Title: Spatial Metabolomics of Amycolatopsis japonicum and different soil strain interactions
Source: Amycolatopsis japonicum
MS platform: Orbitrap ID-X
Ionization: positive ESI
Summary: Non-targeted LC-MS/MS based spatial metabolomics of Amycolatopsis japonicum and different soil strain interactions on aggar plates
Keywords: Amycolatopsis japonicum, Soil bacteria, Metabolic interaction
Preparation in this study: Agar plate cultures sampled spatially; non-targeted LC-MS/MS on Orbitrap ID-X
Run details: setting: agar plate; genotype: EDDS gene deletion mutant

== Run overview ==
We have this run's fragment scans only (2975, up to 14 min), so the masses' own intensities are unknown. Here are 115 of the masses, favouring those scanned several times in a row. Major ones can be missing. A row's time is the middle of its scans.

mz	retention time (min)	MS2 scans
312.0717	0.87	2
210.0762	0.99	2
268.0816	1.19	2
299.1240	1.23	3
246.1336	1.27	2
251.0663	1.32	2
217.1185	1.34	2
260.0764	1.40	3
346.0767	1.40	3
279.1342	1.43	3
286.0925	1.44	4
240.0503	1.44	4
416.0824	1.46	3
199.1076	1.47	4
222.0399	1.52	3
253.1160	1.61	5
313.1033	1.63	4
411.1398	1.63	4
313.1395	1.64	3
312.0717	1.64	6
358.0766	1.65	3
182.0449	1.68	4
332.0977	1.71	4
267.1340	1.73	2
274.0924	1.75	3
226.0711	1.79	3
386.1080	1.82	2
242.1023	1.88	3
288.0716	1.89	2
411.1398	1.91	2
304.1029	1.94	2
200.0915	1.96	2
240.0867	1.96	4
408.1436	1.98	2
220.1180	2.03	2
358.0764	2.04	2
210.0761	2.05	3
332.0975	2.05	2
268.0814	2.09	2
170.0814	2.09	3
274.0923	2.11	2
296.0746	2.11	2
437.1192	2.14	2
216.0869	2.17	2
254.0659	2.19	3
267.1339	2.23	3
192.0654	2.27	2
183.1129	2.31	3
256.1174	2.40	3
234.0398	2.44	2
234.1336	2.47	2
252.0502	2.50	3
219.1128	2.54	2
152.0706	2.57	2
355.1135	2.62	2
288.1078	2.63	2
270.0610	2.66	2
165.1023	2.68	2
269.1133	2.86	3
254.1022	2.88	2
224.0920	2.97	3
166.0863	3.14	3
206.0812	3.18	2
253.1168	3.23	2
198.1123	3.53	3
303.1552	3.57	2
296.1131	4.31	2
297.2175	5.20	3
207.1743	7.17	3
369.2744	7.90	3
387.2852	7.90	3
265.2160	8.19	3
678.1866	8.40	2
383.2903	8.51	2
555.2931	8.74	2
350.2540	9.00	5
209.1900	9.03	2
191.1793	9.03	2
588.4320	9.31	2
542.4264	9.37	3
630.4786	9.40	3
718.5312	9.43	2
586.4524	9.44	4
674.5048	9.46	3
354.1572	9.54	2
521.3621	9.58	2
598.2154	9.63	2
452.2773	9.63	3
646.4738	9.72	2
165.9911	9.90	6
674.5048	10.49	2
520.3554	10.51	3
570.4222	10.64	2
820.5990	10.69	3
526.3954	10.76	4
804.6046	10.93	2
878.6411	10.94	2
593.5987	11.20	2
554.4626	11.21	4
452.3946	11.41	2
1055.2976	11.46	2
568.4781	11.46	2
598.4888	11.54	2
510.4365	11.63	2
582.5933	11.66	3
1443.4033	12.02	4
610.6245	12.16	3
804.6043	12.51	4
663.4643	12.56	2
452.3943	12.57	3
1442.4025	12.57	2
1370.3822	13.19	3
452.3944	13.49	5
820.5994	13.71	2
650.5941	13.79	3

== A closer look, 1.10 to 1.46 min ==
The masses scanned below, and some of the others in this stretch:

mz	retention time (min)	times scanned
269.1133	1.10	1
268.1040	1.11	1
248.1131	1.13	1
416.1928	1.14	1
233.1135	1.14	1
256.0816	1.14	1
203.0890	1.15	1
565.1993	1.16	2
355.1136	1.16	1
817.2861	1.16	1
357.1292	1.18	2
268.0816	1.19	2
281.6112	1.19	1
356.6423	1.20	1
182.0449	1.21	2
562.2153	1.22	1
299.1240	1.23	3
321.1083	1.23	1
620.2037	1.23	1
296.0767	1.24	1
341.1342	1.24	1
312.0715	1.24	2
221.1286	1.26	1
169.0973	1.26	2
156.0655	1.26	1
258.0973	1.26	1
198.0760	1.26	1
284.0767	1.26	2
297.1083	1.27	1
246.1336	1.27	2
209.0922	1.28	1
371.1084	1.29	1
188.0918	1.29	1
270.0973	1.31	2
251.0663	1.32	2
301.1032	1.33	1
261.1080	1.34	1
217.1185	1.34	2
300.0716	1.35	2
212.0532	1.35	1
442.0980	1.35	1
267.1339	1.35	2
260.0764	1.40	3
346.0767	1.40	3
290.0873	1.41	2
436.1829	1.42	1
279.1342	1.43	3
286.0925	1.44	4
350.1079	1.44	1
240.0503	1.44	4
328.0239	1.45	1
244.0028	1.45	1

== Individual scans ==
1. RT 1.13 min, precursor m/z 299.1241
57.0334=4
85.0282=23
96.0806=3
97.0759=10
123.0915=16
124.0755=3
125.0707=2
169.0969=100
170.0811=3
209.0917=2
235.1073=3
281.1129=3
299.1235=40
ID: Ion formula C13H19N2O6+; adduct and structure open. (p = 1.00). Class: Carboxylic acids and derivatives.
Annotated peaks:
- 85.0282 = C4H5O2+
- 97.0759 = C5H9N2+
- 123.0915 = C7H11N2+ (loss of C6H8O6)
- 169.0969 = C8H13N2O2+ (loss of C5H6O4)
- 299.1235 = C13H19N2O6+ (precursor)

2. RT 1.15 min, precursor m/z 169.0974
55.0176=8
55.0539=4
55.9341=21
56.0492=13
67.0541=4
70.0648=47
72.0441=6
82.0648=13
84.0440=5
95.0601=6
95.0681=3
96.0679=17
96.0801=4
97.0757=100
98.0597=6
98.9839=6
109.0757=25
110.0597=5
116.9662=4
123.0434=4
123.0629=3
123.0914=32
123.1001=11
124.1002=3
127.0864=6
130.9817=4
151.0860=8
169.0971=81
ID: Ion formula C8H13N2O2+; adduct and structure open. (p = 0.99).
Annotated peaks:
- 55.0176 = C3H3O+ (loss of C5H10N2O)
- 55.0539 = C4H7+ (loss of C4H6N2O2)
- 56.0492 = C3H6N+ (loss of C5H7NO2)
- 70.0648 = C4H8N+ (loss of C4H5NO2)
- 72.0441 = C3H6NO+ (loss of C5H7NO)
- 82.0648 = C5H8N+ (loss of C3H5NO2)
- 84.0440 = C4H6NO+ (loss of C4H7NO)
- 95.0601 = C5H7N2+ (loss of C3H6O2)
- 97.0757 = C5H9N2+ (loss of C3H4O2)
- 98.0597 = C5H8NO+ (loss of C3H5NO)
- 109.0757 = C6H9N2+ (loss of C2H4O2)
- 110.0597 = C6H8NO+ (loss of C2H5NO)
- 123.0434 = C7H7O2+ (loss of CH6N2)
- 123.0914 = C7H11N2+ (loss of CH2O2)
- 127.0864 = C6H11N2O+ (loss of C2H2O)
- 151.0860 = C8H11N2O+ (loss of H2O)
- 169.0971 = C8H13N2O2+ (precursor)

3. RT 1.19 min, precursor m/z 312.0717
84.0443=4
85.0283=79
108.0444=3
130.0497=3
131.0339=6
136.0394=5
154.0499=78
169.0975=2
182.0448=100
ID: Ion formula probably C13H14NO8+. (p = 0.83).
Annotated peaks:
- 84.0443 = C4H6NO+
- 85.0283 = C4H5O2+
- 131.0339 = C5H7O4+ (loss of C8H7NO4)
- 136.0394 = C7H6NO2+ (loss of C6H8O6)
- 154.0499 = C7H8NO3+ (loss of C6H6O5)
- 182.0448 = C8H8NO4+ (loss of C5H6O4)

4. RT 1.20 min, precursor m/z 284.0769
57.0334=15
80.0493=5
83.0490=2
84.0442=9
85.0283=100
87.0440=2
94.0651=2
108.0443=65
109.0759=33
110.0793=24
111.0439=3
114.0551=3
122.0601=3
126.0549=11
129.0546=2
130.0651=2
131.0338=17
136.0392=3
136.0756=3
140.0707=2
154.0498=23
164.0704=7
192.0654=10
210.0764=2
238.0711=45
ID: Ion formula C12H14NO7+; adduct and structure open. (p = 0.99).
Annotated peaks:
- 57.0334 = C3H5O+
- 80.0493 = C5H6N+
- 84.0442 = C4H6NO+
- 85.0283 = C4H5O2+ (loss of C8H9NO5)
- 108.0443 = C6H6NO+ (loss of C6H8O6)
- 126.0549 = C6H8NO2+ (loss of C6H6O5)
- 131.0338 = C5H7O4+ (loss of C7H7NO3)
- 154.0498 = C7H8NO3+ (loss of C5H6O4)
- 164.0704 = C9H10NO2+ (loss of C3H4O5)
- 192.0654 = C10H10NO3+ (loss of C2H4O4)
- 238.0711 = C11H12NO5+ (loss of CH2O2)

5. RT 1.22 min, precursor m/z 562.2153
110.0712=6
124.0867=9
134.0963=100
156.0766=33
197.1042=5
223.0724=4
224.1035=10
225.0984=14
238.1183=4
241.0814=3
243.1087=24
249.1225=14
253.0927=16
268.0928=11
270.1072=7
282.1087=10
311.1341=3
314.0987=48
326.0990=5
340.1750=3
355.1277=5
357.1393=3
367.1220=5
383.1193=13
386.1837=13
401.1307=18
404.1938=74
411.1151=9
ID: Precursor loses C6H8O6 to 386.1837. Low-mass fragments fit 156.0766 C6H10N3O2+, 134.0963 C9H12N+, 124.0867 C6H10N3+, 110.0712 C5H8N3+.

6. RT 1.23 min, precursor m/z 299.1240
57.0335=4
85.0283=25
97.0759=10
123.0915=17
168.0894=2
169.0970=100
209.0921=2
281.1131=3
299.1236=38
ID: Ion formula C13H19N2O6+; adduct and structure open. (p = 1.00). Class: Carboxylic acids and derivatives.
Annotated peaks:
- 85.0283 = C4H5O2+
- 97.0759 = C5H9N2+
- 123.0915 = C7H11N2+ (loss of C6H8O6)
- 169.0970 = C8H13N2O2+ (loss of C5H6O4)
- 299.1236 = C13H19N2O6+ (precursor)

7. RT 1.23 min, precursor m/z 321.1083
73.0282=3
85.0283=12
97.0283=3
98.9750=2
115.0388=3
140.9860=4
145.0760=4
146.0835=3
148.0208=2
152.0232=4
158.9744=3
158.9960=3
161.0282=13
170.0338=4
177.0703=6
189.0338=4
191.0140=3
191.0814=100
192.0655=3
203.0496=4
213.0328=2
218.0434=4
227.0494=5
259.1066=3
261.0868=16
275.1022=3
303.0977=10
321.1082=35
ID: Ion formula probably C15H17N2O6+. (p = 0.69).
Annotated peaks:
- 85.0283 = C4H5O2+
- 145.0760 = C9H9N2+ (loss of C6H8O6)
- 177.0703 = C14H9+
- 191.0814 = C10H11N2O2+ (loss of C5H6O4)
- 218.0434 = C11H8NO4+ (loss of C4H9NO2)
- 261.0868 = C13H13N2O4+ (loss of C2H4O2)
- 303.0977 = C15H15N2O5+ (loss of H2O)
- 321.1082 = C15H17N2O6+ (precursor)

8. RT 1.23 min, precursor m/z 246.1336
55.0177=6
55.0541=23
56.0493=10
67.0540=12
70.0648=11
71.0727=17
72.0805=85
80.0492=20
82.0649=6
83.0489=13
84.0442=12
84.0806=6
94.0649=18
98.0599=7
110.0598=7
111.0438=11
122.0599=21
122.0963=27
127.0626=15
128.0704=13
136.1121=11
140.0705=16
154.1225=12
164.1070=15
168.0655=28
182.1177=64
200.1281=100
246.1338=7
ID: Ion C11H20NO5+, likely [M+H]+ of C11H19NO5; structure open. (p = 0.99). Class: Carboxylic acids and derivatives.
Annotated peaks:
- 55.0177 = C3H3O+ (loss of C8H17NO4)
- 55.0541 = C4H7+ (loss of C7H13NO5)
- 56.0493 = C3H6N+ (loss of C8H14O5)
- 67.0540 = C5H7+ (loss of C6H13NO5)
- 70.0648 = C4H8N+ (loss of C7H12O5)
- 72.0805 = C4H10N+ (loss of C7H10O5)
- 80.0492 = C5H6N+ (loss of C6H14O5)
- 82.0649 = C5H8N+ (loss of C6H12O5)
- 83.0489 = C5H7O+ (loss of C6H13NO4)
- 84.0442 = C4H6NO+ (loss of C7H14O4)
- 84.0806 = C5H10N+ (loss of C6H10O5)
- 94.0649 = C6H8N+ (loss of C5H12O5)
- 98.0599 = C5H8NO+ (loss of C6H12O4)
- 110.0598 = C6H8NO+ (loss of C5H12O4)
- 111.0438 = C6H7O2+ (loss of C5H13NO3)
- 122.0599 = C7H8NO+
- 122.0963 = C8H12N+ (loss of C3H8O5)
- 128.0704 = C6H10NO2+ (loss of C5H10O3)
- 136.1121 = C9H14N+ (loss of C2H6O5)
- 140.0705 = C7H10NO2+ (loss of C4H10O3)
- 154.1225 = C9H16NO+ (loss of C2H4O4)
- 164.1070 = C10H14NO+
- 168.0655 = C8H10NO3+
- 182.1177 = C10H16NO2+ (loss of CH2O2 + H2O)
- 200.1281 = C10H18NO3+ (loss of CH2O2)
- 246.1338 = C11H20NO5+ (precursor)

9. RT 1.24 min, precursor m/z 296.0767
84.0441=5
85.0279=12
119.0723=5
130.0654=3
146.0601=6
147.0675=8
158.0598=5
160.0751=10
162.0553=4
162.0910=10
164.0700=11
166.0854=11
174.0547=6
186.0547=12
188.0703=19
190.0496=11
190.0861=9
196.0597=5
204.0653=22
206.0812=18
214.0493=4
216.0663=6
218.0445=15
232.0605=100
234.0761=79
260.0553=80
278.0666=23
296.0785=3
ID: Ion C13H14NO7+, likely [M+H]+ of C13H13NO7; structure open. (p = 0.85).
Annotated peaks:
- 84.0441 = C4H6NO+
- 85.0279 = C4H5O2+
- 146.0601 = C9H8NO+ (loss of C4H6O6)
- 158.0598 = C10H8NO+ (loss of C3H6O6)
- 160.0751 = C10H10NO+ (loss of C3H4O6)
- 162.0910 = C10H12NO+ (loss of C3H2O6)
- 164.0700 = C9H10NO2+ (loss of C4H4O5)
- 166.0854 = C9H12NO2+ (loss of C4H2O5)
- 174.0547 = C10H8NO2+ (loss of C3H6O5)
- 186.0547 = C11H8NO2+ (loss of C2H6O5)
- 188.0703 = C11H10NO2+ (loss of C2H4O5)
- 190.0496 = C10H8NO3+ (loss of C3H6O4)
- 190.0861 = C11H12NO2+ (loss of C2H2O5)
- 196.0597 = C9H10NO4+ (loss of C4H4O3)
- 204.0653 = C11H10NO3+ (loss of C2H4O4)
- 206.0812 = C11H12NO3+ (loss of C2H2O4)
- 218.0445 = C11H8NO4+ (loss of C2H6O3)
- 232.0605 = C12H10NO4+ (loss of CH2O2 + H2O)
- 234.0761 = C12H12NO4+ (loss of CH2O3)
- 260.0553 = C13H10NO5+ (loss of 2 H2O)
- 296.0785 = C13H14NO7+ (precursor)

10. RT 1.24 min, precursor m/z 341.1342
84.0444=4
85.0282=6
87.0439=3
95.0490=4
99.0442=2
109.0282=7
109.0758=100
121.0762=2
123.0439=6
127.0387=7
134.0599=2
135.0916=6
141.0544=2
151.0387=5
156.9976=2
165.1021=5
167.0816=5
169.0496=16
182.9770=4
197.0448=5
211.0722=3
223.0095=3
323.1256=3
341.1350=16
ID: Ion formula probably C15H21N2O7+. (p = 0.51).
Annotated peaks:
- 85.0282 = C4H5O2+
- 95.0490 = C6H7O+
- 109.0282 = C6H5O2+
- 109.0758 = C6H9N2+
- 123.0439 = C7H7O2+
- 127.0387 = C6H7O3+
- 135.0916 = C8H11N2+
- 151.0387 = C8H7O3+ (loss of C7H14N2O4)
- 165.1021 = C9H13N2O+ (loss of C6H8O6)
- 167.0816 = C8H11N2O2+ (loss of C7H10O5)
- 169.0496 = C8H9O4+ (loss of C7H12N2O3)
- 197.0448 = C9H9O5+ (loss of C6H12N2O2)
- 341.1350 = C15H21N2O7+ (precursor)

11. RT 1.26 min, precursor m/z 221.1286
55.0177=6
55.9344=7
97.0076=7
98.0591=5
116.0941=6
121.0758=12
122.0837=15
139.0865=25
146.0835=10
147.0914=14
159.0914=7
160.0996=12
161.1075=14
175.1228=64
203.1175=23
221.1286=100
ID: Ion formula C12H17N2O2+; adduct and structure open. (p = 0.97).
Annotated peaks:
- 55.0177 = C3H3O+ (loss of C9H14N2O)
- 98.0591 = C5H8NO+ (loss of C7H9NO)
- 121.0758 = C7H9N2+ (loss of C5H8O2)
- 122.0837 = C7H10N2+•
- 139.0865 = C7H11N2O+ (loss of C5H6O)
- 146.0835 = C9H10N2+•
- 147.0914 = C9H11N2+ (loss of C3H6O2)
- 159.0914 = C10H11N2+ (loss of C2H6O2)
- 160.0996 = C10H12N2+•
- 161.1075 = C10H13N2+ (loss of C2H4O2)
- 175.1228 = C11H15N2+ (loss of CH2O2)
- 203.1175 = C12H15N2O+ (loss of H2O)
- 221.1286 = C12H17N2O2+ (precursor)

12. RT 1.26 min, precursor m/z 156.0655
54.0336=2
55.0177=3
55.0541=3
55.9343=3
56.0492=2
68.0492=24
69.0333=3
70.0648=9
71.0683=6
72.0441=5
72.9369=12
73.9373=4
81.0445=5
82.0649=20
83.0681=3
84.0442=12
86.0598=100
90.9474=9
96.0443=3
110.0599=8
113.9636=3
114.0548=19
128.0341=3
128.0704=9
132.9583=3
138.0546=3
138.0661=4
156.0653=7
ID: Ion formula C7H10NO3+; adduct and structure open. (p = 1.00).
Annotated peaks:
- 68.0492 = C4H6N+ (loss of C3H4O3)
- 70.0648 = C4H8N+ (loss of C3H2O3)
- 72.0441 = C3H6NO+ (loss of C4H4O2)
- 82.0649 = C5H8N+ (loss of C2H2O3)
- 84.0442 = C4H6NO+ (loss of C3H4O2)
- 86.0598 = C4H8NO+ (loss of C3H2O2)
- 110.0599 = C6H8NO+ (loss of CH2O2)
- 114.0548 = C5H8NO2+ (loss of C2H2O)
- 128.0704 = C6H10NO2+ (loss of CO)
- 156.0653 = C7H10NO3+ (precursor)

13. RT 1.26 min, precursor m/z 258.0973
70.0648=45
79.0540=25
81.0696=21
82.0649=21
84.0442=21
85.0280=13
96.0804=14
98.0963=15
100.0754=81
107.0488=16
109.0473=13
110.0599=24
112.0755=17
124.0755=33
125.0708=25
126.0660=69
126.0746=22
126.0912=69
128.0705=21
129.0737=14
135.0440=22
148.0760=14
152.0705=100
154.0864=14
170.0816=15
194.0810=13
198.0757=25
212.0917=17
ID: Ion formula C11H16NO6+; adduct and structure open. (p = 0.99).
Annotated peaks:
- 70.0648 = C4H8N+ (loss of C7H8O6)
- 79.0540 = C6H7+ (loss of C5H9NO6)
- 81.0696 = C6H9+ (loss of C5H7NO6)
- 82.0649 = C5H8N+ (loss of C6H8O6)
- 84.0442 = C4H6NO+ (loss of C7H10O5)
- 85.0280 = C4H5O2+ (loss of C7H11NO4)
- 96.0804 = C6H10N+ (loss of C5H6O6)
- 98.0963 = C6H12N+ (loss of C5H4O6)
- 100.0754 = C5H10NO+ (loss of C6H6O5)
- 107.0488 = C7H7O+ (loss of C4H9NO5)
- 110.0599 = C6H8NO+ (loss of C5H8O5)
- 112.0755 = C6H10NO+ (loss of C5H6O5)
- 124.0755 = C7H10NO+ (loss of C4H6O5)
- 126.0912 = C7H12NO+ (loss of C4H4O5)
- 135.0440 = C8H7O2+ (loss of C3H9NO4)
- 148.0760 = C9H10NO+ (loss of C2H6O5)
- 152.0705 = C8H10NO2+ (loss of C3H6O4)
- 154.0864 = C8H12NO2+ (loss of C3H4O4)
- 170.0816 = C8H12NO3+ (loss of C3H4O3)
- 194.0810 = C10H12NO3+ (loss of CH2O2 + H2O)
- 198.0757 = C9H12NO4+ (loss of C2H4O2)
- 212.0917 = C10H14NO4+ (loss of CH2O2)

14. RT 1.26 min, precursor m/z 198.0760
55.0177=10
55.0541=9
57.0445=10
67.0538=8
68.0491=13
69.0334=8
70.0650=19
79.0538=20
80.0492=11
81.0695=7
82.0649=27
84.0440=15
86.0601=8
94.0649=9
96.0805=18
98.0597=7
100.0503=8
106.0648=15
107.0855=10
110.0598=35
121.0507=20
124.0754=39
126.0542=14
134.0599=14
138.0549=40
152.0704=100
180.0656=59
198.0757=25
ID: Ion formula C9H12NO4+; adduct and structure open. (p = 0.99).
Annotated peaks:
- 55.0177 = C3H3O+ (loss of C6H9NO3)
- 55.0541 = C4H7+ (loss of C5H5NO4)
- 67.0538 = C5H7+ (loss of C4H5NO4)
- 68.0491 = C4H6N+ (loss of C5H6O4)
- 69.0334 = C4H5O+ (loss of C5H7NO3)
- 70.0650 = C4H8N+ (loss of C5H4O4)
- 79.0538 = C6H7+ (loss of C3H5NO4)
- 80.0492 = C5H6N+ (loss of C4H6O4)
- 81.0695 = C6H9+ (loss of C3H3NO4)
- 82.0649 = C5H8N+ (loss of C4H4O4)
- 84.0440 = C4H6NO+ (loss of C5H6O3)
- 86.0601 = C4H8NO+ (loss of C5H4O3)
- 94.0649 = C6H8N+ (loss of C3H4O4)
- 96.0805 = C6H10N+ (loss of C3H2O4)
- 98.0597 = C5H8NO+ (loss of C4H4O3)
- 106.0648 = C7H8N+ (loss of C2H4O4)
- 107.0855 = C8H11+ (loss of CHNO4)
- 110.0598 = C6H8NO+ (loss of C3H4O3)
- 124.0754 = C7H10NO+ (loss of C2H2O3)
- 126.0542 = C6H8NO2+ (loss of C3H4O2)
- 134.0599 = C8H8NO+ (loss of CH2O2 + H2O)
- 138.0549 = C7H8NO2+ (loss of C2H4O2)
- 152.0704 = C8H10NO2+ (loss of CH2O2)
- 180.0656 = C9H10NO3+ (loss of H2O)
- 198.0757 = C9H12NO4+ (precursor)

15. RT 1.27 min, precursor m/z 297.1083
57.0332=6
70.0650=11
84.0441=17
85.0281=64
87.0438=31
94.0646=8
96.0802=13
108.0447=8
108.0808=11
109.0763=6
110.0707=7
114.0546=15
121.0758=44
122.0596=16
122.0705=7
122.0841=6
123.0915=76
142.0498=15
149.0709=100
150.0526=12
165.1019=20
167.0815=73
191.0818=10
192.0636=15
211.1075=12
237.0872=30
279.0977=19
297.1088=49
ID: Ion C13H17N2O6+, likely [M+H]+ of C13H16N2O6; structure open. (p = 0.75).
Ranked candidates for C13H16N2O6 [M+H]+:
- O=C(O)CCCN=CC=C1C=C(C(=O)O)NC(C(=O)O)C1, p=0.16
- O=C(O)CCC(N=CC=C1C=C(C(=O)O)NCC1)C(=O)O, p=0.10
- Cc1ncc(CO)c(C=NC(CCC(=O)O)C(=O)O)c1O, p=0.09
- Cc1ncc(CO)c(C=NC(C)(CC(=O)O)C(=O)O)c1O, p=0.05
- none of these, p=0.60
Annotated peaks:
- 57.0332 = C3H5O+
- 70.0650 = C4H8N+
- 84.0441 = C4H6NO+
- 85.0281 = C4H5O2+
- 87.0438 = C4H7O2+
- 94.0646 = C6H8N+
- 96.0802 = C6H10N+
- 108.0447 = C6H6NO+ (loss of C7H11NO5)
- 108.0808 = C7H10N+ (loss of C6H7NO6)
- 109.0763 = C6H9N2+ (loss of C7H8O6)
- 114.0546 = C5H8NO2+ (loss of C8H9NO4)
- 121.0758 = C7H9N2+ (loss of C6H8O6)
- 122.0596 = C7H8NO+ (loss of C6H9NO5)
- 123.0915 = C7H11N2+ (loss of C6H6O6)
- 142.0498 = C6H8NO3+ (loss of C7H9NO3)
- 149.0709 = C8H9N2O+ (loss of C5H8O5)
- 165.1019 = C9H13N2O+ (loss of C4H4O5)
- 167.0815 = C8H11N2O2+ (loss of C5H6O4)
- 191.0818 = C10H11N2O2+ (loss of C3H6O4)
- 211.1075 = C10H15N2O3+ (loss of C3H2O3)
- 237.0872 = C11H13N2O4+ (loss of C2H4O2)
- 279.0977 = C13H15N2O5+ (loss of H2O)
- 297.1088 = C13H17N2O6+ (precursor)

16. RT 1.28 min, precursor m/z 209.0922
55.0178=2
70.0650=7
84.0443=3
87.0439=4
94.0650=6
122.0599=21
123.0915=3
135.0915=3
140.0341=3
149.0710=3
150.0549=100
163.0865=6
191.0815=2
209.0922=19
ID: Ion formula C10H13N2O3+; adduct and structure open. (p = 1.00).
Annotated peaks:
- 70.0650 = C4H8N+ (loss of C6H5NO3)
- 87.0439 = C4H7O2+ (loss of C6H6N2O)
- 94.0650 = C6H8N+ (loss of C4H5NO3)
- 122.0599 = C7H8NO+ (loss of C3H5NO2)
- 150.0549 = C8H8NO2+ (loss of C2H5NO)
- 163.0865 = C9H11N2O+ (loss of CH2O2)
- 209.0922 = C10H13N2O3+ (precursor)

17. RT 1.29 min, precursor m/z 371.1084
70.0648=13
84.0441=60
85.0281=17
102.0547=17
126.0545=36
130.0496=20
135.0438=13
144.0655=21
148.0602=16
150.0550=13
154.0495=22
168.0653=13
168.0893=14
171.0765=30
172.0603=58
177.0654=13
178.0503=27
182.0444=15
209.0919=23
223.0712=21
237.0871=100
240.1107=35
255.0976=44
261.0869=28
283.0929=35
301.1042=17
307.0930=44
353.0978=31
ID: Ion C15H19N2O9+, likely [M+H]+ of C15H18N2O9; structure open. (p = 0.85).
Annotated peaks:
- 70.0648 = C4H8N+
- 84.0441 = C4H6NO+
- 85.0281 = C4H5O2+
- 102.0547 = C4H8NO2+
- 126.0545 = C6H8NO2+
- 130.0496 = C5H8NO3+
- 135.0438 = C8H7O2+
- 144.0655 = C6H10NO3+
- 148.0602 = C5H10NO4+
- 150.0550 = C8H8NO2+
- 154.0495 = C7H8NO3+
- 168.0653 = C8H10NO3+
- 168.0893 = C8H12N2O2+•
- 171.0765 = C7H11N2O3+
- 172.0603 = C7H10NO4+ (loss of C8H9NO5)
- 177.0654 = C9H9N2O2+ (loss of C6H10O7)
- 178.0503 = C9H8NO3+ (loss of C6H11NO6)
- 182.0444 = C8H8NO4+ (loss of C7H11NO5)
- 209.0919 = C10H13N2O3+ (loss of C5H6O6)
- 223.0712 = C10H11N2O4+ (loss of C5H8O5)
- 237.0871 = C11H13N2O4+ (loss of C4H6O5)
- 240.1107 = C11H16N2O4+•
- 255.0976 = C11H15N2O5+ (loss of C4H4O4)
- 261.0869 = C13H13N2O4+ (loss of C2H6O5)
- 283.0929 = C12H15N2O6+ (loss of C3H4O3)
- 307.0930 = C14H15N2O6+ (loss of CH2O2 + H2O)
- 353.0978 = C15H17N2O8+ (loss of H2O)

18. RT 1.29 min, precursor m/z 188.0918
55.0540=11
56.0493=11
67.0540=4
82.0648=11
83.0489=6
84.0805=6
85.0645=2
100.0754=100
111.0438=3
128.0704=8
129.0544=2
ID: Ion C8H14NO4+, likely [M+H]+ of C8H13NO4; structure open. (p = 0.73). Class: Carboxylic acids and derivatives.
Ranked candidates for C8H13NO4 [M+H]+:
- 6-acetamido-2-oxohexanoic acid, CC(=O)NCCCCC(=O)C(=O)O, p=0.14
- 2-acetamido-6-oxohexanoic acid, CC(=O)NC(CCCC=O)C(=O)O, p=0.05
- none of these, p=0.81
Annotated peaks:
- 55.0540 = C4H7+ (loss of C4H7NO4)
- 56.0493 = C3H6N+ (loss of C5H8O4)
- 82.0648 = C5H8N+ (loss of C3H6O4)
- 83.0489 = C5H7O+ (loss of C3H7NO3)
- 84.0805 = C5H10N+ (loss of C3H4O4)
- 100.0754 = C5H10NO+ (loss of C3H4O3)
- 128.0704 = C6H10NO2+ (loss of C2H4O2)

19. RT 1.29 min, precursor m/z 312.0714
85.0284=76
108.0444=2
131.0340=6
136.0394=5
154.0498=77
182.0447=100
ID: Ion formula probably C13H14NO8+. (p = 0.83).
Annotated peaks:
- 85.0284 = C4H5O2+
- 131.0340 = C5H7O4+ (loss of C8H7NO4)
- 136.0394 = C7H6NO2+ (loss of C6H8O6)
- 154.0498 = C7H8NO3+ (loss of C6H6O5)
- 182.0447 = C8H8NO4+ (loss of C5H6O4)

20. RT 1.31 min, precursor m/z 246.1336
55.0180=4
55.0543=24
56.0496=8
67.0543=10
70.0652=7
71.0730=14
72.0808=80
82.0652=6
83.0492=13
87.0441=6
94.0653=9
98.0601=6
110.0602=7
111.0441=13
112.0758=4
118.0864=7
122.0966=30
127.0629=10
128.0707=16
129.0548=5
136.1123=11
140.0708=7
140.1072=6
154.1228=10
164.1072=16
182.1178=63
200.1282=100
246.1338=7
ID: Ion C11H20NO5+, likely [M+H]+ of C11H19NO5; structure open. (p = 0.99). Class: Carboxylic acids and derivatives.
Annotated peaks:
- 55.0180 = C3H3O+ (loss of C8H17NO4)
- 55.0543 = C4H7+ (loss of C7H13NO5)
- 56.0496 = C3H6N+ (loss of C8H14O5)
- 67.0543 = C5H7+ (loss of C6H13NO5)
- 70.0652 = C4H8N+ (loss of C7H12O5)
- 72.0808 = C4H10N+ (loss of C7H10O5)
- 82.0652 = C5H8N+ (loss of C6H12O5)
- 83.0492 = C5H7O+ (loss of C6H13NO4)
- 87.0441 = C4H7O2+ (loss of C7H13NO3)
- 94.0653 = C6H8N+ (loss of C5H12O5)
- 98.0601 = C5H8NO+ (loss of C6H12O4)
- 110.0602 = C6H8NO+ (loss of C5H12O4)
- 111.0441 = C6H7O2+ (loss of C5H13NO3)
- 118.0864 = C5H12NO2+ (loss of C6H8O3)
- 122.0966 = C8H12N+ (loss of C3H8O5)
- 128.0707 = C6H10NO2+ (loss of C5H10O3)
- 129.0548 = C6H9O3+ (loss of C5H11NO2)
- 136.1123 = C9H14N+ (loss of C2H6O5)
- 140.0708 = C7H10NO2+ (loss of C4H10O3)
- 140.1072 = C8H14NO+ (loss of C3H6O4)
- 154.1228 = C9H16NO+ (loss of C2H4O4)
- 164.1072 = C10H14NO+
- 182.1178 = C10H16NO2+ (loss of CH2O2 + H2O)
- 200.1282 = C10H18NO3+ (loss of CH2O2)
- 246.1338 = C11H20NO5+ (precursor)

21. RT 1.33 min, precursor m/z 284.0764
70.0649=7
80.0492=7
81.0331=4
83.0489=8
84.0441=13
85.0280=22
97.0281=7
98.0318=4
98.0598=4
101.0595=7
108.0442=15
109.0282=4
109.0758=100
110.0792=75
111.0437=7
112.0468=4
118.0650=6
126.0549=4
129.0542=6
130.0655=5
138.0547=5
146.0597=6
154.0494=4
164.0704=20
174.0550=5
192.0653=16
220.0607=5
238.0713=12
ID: Ion formula probably C12H14NO7+. Much of the strong signal is not assigned to this ion.

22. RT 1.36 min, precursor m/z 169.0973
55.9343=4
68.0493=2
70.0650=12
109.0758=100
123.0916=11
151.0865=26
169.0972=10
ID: Ion formula C8H13N2O2+; adduct and structure open. (p = 1.00). Class: Azoles.
Annotated peaks:
- 70.0650 = C4H8N+ (loss of C4H5NO2)
- 109.0758 = C6H9N2+ (loss of C2H4O2)
- 123.0916 = C7H11N2+ (loss of CH2O2)
- 151.0865 = C8H11N2O+ (loss of H2O)
- 169.0972 = C8H13N2O2+ (precursor)

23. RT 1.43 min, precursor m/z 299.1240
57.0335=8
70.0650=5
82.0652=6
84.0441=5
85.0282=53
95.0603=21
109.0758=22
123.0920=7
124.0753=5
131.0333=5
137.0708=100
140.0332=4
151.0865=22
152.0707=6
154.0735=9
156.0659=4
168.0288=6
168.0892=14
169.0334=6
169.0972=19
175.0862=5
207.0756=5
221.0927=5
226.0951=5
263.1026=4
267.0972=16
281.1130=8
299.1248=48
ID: Ion formula C13H19N2O6+; adduct and structure open. (p = 0.99).
Annotated peaks:
- 57.0335 = C3H5O+
- 70.0650 = C4H8N+
- 82.0652 = C5H8N+
- 84.0441 = C4H6NO+
- 85.0282 = C4H5O2+
- 95.0603 = C5H7N2+
- 109.0758 = C6H9N2+ (loss of C7H10O6)
- 123.0920 = C7H11N2+ (loss of C6H8O6)
- 124.0753 = C7H10NO+ (loss of C6H9NO5)
- 131.0333 = C5H7O4+ (loss of C8H12N2O2)
- 137.0708 = C7H9N2O+ (loss of C6H10O5)
- 140.0332 = C6H6NO3+ (loss of C7H13NO3)
- 151.0865 = C8H11N2O+ (loss of C5H8O5)
- 152.0707 = C8H10NO2+ (loss of C5H9NO4)
- 156.0659 = C7H10NO3+ (loss of C6H9NO3)
- 168.0288 = C7H6NO4+ (loss of C6H13NO2)
- 168.0892 = C8H12N2O2+•
- 169.0972 = C8H13N2O2+ (loss of C5H6O4)
- 175.0862 = C10H11N2O+ (loss of C3H8O5)
- 207.0756 = C10H11N2O3+ (loss of C3H8O3)
- 263.1026 = C13H15N2O4+ (loss of 2 H2O)
- 267.0972 = C12H15N2O5+ (loss of CH4O)
- 281.1130 = C13H17N2O5+ (loss of H2O)
- 299.1248 = C13H19N2O6+ (precursor)

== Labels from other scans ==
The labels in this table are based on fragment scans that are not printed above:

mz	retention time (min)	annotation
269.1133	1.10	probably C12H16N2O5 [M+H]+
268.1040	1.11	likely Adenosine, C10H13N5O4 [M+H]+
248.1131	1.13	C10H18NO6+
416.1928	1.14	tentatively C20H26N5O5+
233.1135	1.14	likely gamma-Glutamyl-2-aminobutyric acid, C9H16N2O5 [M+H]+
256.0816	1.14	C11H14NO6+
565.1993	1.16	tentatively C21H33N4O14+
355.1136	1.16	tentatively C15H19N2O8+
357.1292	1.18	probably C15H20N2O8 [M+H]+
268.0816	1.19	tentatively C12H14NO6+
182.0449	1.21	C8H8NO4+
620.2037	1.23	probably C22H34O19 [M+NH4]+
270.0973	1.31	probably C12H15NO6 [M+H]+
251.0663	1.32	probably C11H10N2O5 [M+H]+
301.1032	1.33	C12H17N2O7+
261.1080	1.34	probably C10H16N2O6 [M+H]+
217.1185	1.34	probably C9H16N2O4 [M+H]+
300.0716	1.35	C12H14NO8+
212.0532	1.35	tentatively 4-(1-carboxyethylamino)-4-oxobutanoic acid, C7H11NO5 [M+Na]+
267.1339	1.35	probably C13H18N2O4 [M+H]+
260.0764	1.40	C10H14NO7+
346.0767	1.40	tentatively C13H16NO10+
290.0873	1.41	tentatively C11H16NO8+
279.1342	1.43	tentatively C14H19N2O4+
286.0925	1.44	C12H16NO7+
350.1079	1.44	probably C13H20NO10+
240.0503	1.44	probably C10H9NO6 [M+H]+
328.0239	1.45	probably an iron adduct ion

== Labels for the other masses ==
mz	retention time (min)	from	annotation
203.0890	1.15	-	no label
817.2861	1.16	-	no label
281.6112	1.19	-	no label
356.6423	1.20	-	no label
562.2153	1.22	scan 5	no label
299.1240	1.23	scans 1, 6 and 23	C13H19N2O6+
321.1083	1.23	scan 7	tentatively C15H17N2O6+
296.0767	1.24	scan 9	probably C13H13NO7 [M+H]+
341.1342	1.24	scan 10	tentatively C15H21N2O7+
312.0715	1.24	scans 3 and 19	tentatively C13H14NO8+
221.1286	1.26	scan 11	C12H17N2O2+
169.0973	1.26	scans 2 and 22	C8H13N2O2+
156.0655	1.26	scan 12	C7H10NO3+
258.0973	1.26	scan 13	C11H16NO6+
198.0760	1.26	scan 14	C9H12NO4+
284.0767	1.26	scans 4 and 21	C12H14NO7+
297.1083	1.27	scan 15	probably C13H16N2O6 [M+H]+
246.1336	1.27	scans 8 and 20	probably C11H19NO5 [M+H]+
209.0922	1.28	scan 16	C10H13N2O3+
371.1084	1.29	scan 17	probably C15H18N2O9 [M+H]+
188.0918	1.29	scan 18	probably C8H13NO4 [M+H]+
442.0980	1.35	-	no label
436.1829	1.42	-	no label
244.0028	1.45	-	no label